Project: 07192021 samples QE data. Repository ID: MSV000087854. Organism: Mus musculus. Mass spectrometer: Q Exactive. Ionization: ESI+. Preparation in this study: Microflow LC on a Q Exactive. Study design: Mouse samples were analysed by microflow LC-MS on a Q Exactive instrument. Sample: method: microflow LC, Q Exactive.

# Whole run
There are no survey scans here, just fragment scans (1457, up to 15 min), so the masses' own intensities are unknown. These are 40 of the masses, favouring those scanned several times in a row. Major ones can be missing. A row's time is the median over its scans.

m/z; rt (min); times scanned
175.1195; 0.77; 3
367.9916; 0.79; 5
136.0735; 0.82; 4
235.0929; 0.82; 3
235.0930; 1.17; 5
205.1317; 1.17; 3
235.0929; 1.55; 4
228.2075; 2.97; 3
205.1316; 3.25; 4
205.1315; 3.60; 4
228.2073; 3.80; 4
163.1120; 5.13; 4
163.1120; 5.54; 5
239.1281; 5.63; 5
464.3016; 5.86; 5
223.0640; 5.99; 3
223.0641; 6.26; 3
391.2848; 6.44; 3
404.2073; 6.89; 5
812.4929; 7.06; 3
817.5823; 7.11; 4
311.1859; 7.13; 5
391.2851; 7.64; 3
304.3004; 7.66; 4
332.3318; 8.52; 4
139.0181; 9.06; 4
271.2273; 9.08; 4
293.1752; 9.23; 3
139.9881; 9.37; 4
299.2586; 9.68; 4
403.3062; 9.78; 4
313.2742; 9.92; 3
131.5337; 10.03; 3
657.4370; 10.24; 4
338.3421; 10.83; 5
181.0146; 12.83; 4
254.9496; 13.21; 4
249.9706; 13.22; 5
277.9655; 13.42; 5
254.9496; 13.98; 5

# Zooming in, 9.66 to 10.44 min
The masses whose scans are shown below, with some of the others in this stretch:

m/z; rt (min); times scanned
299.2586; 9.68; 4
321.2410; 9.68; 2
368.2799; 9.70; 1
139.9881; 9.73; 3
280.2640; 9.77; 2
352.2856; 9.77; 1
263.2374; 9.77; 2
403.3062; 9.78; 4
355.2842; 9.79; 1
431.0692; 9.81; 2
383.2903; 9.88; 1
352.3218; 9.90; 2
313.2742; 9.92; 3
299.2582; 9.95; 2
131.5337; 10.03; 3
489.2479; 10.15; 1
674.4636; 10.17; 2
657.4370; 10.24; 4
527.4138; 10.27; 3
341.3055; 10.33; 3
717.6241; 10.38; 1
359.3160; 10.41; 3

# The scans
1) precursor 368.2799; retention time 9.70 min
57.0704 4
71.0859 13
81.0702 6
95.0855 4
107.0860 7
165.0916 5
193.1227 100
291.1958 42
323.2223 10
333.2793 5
Ion formula probably C21H38NO4+. Estimated probability 0.64.
Peak formulas, by exact mass: 57.0704 = C4H9+ | 71.0859 = C5H11+ | 81.0702 = C6H9+ | 95.0855 = C7H11+ | 107.0860 = C8H11+ | 165.0916 = C10H13O2+ | 193.1227 = C12H17O2+ | 291.1958 = C18H27O3+ | 323.2223 = C19H31O4+ (loss of C2H7N)

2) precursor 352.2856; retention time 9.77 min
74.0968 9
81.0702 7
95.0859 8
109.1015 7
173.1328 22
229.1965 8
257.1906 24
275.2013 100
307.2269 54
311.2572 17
Level 4: C21H37NO3 | [M+H]+.
Peak formulas, by exact mass: 74.0968 = C4H12N+ | 81.0702 = C6H9+ | 95.0859 = C7H11+ | 109.1015 = C8H13+ | 173.1328 = C13H17+ | 257.1906 = C18H25O+ | 275.2013 = C18H27O2+ | 307.2269 = C19H31O3+ (loss of C2H7N)

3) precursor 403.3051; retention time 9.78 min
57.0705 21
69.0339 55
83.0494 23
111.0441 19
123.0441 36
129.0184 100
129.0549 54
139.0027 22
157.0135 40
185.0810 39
Ion formula C22H43O6+; adduct and structure open. Estimated probability 1.00.
Peak formulas, by exact mass: 57.0705 = C4H9+ | 69.0339 = C4H5O+ | 83.0494 = C5H7O+ | 111.0441 = C6H7O2+ | 123.0441 = C7H7O2+ | 129.0184 = C5H5O4+ | 129.0549 = C6H9O3+ | 185.0810 = C9H13O4+

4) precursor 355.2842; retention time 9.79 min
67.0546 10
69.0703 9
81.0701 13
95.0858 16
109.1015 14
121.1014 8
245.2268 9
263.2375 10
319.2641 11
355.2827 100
Ion formula C21H39O4+; adduct and structure open. Estimated probability 1.00.
Peak formulas, by exact mass: 67.0546 = C5H7+ | 69.0703 = C5H9+ | 81.0701 = C6H9+ | 95.0858 = C7H11+ | 109.1015 = C8H13+ | 121.1014 = C9H13+ | 245.2268 = C18H29+ | 263.2375 = C18H31O+ (loss of C3H8O3) | 319.2641 = C21H35O2+ (loss of 2 H2O) | 355.2827 = C21H39O4+ precursor
Chance of each structure for C21H40O5 [M+H-H2O]+: 11-hydroxyhenicosanedioic acid, O=C(O)CCCCCCCCCC(O)CCCCCCCCCC(=O)O, p=11% | something else, p=89%

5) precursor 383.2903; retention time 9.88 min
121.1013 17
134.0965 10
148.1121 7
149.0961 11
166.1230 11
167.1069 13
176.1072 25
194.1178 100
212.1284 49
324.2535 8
C21H39N2O4+; most likely C21H35NO4 as [M+NH4]+. No structure assigned. Estimated probability 0.98.
Peak formulas, by exact mass: 121.1013 = C9H13+ | 134.0965 = C9H12N+ | 148.1121 = C10H14N+ | 149.0961 = C10H13O+ | 166.1230 = C10H16NO+ | 167.1069 = C10H15O2+ | 176.1072 = C11H14NO+ | 194.1178 = C11H16NO2+ | 212.1284 = C11H18NO3+ | 324.2535 = C19H34NO3+ (loss of C2H5NO)

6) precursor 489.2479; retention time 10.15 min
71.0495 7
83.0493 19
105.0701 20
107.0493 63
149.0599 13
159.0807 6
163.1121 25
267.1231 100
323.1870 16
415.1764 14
C27H37O8+; most likely C27H36O8 as [M+H]+. No structure assigned. Estimated probability 0.95.
Peak formulas, by exact mass: 71.0495 = C4H7O+ | 83.0493 = C5H7O+ | 105.0701 = C8H9+ | 107.0493 = C7H7O+ | 149.0599 = C9H9O2+ | 159.0807 = C11H11O+ | 163.1121 = C11H15O+ | 267.1231 = C14H19O5+ | 415.1764 = C23H27O7+ (loss of C4H10O)
Chance of each structure for C27H36O8 [M+H]+: CC(C)(C)c1cc(CCC(=O)OCC(CO)(CO)COC(=O)CCc2ccc(O)cc2)ccc1O (in silico), p=19% | something else, p=81%

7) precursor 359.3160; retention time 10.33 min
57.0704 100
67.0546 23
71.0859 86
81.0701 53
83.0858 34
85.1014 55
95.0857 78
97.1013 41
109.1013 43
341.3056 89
C21H42O4, seen as [M+H]+: MG 18:0.
Peak formulas, by exact mass: 57.0704 = C4H9+ | 67.0546 = C5H7+ | 71.0859 = C5H11+ | 81.0701 = C6H9+ | 83.0858 = C6H11+ | 85.1014 = C6H13+ | 95.0857 = C7H11+ | 97.1013 = C7H13+ | 109.1013 = C8H13+ | 341.3056 = C21H41O3+ (loss of H2O)

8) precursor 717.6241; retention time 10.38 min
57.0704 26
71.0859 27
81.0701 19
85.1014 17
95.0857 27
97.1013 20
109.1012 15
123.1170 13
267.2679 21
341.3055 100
Appears at about the same time as scan 7, and the two masses fit one molecule, C21H42O4, as [M+H]+ there and [2M+H]+ here. The ion is then C42H85O8+.
Peak formulas, by exact mass: 57.0704 = C4H9+ | 71.0859 = C5H11+ | 81.0701 = C6H9+ | 85.1014 = C6H13+ | 95.0857 = C7H11+ | 97.1013 = C7H13+ | 109.1012 = C8H13+ | 123.1170 = C9H15+ | 267.2679 = C18H35O+ | 341.3055 = C21H41O3+

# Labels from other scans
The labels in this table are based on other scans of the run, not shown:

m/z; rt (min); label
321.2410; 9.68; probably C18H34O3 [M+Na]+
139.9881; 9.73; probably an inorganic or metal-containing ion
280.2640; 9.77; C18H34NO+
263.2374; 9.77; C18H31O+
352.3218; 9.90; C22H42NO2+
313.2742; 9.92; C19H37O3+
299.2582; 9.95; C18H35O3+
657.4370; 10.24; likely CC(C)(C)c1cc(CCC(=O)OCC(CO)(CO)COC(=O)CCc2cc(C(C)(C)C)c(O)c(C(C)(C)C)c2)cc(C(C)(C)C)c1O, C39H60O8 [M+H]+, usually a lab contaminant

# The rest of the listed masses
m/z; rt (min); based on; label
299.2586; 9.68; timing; probably [M+H]+ of the molecule that gives 321.2410 (C18H34O3)
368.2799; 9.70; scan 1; tentatively C21H38NO4+
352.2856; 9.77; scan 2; probably C21H37NO3 [M+H]+
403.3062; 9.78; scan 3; C22H43O6+
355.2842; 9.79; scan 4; C21H39O4+
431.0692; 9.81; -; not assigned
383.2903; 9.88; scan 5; probably C21H35NO4 [M+NH4]+
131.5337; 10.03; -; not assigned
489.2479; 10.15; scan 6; probably C27H36O8 [M+H]+
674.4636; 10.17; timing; probably [M+NH4]+ of the molecule that gives 657.4370 (C39H60O8), usually a lab contaminant
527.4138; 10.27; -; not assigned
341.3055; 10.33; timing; probably [M+H-H2O]+ of the molecule that gives 359.3160 (putatively MG 18:0)
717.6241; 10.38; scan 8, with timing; probably [2M+H]+ of the molecule that gives 359.3160 (putatively MG 18:0)
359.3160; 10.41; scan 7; putatively MG 18:0, C21H42O4 [M+H]+

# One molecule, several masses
- At 9.68 min, 2 masses probably come from one molecule, C18H34O3: 321.2410 [M+Na]+ and 299.2586 [M+H]+.
- At 10.24 min, 2 masses probably come from one molecule, likely CC(C)(C)c1cc(CCC(=O)OCC(CO)(CO)COC(=O)CCc2cc(C(C)(C)C)c(O)c(C(C)(C)C)c2)cc(C(C)(C)C)c1O (C39H60O8), usually a lab contaminant: 657.4370 [M+H]+ and 674.4636 [M+NH4]+.
- At 10.41 min, 3 masses probably come from one molecule, putatively MG 18:0 (C21H42O4): 359.3160 [M+H]+, 341.3055 [M+H-H2O]+ and 717.6241 [2M+H]+.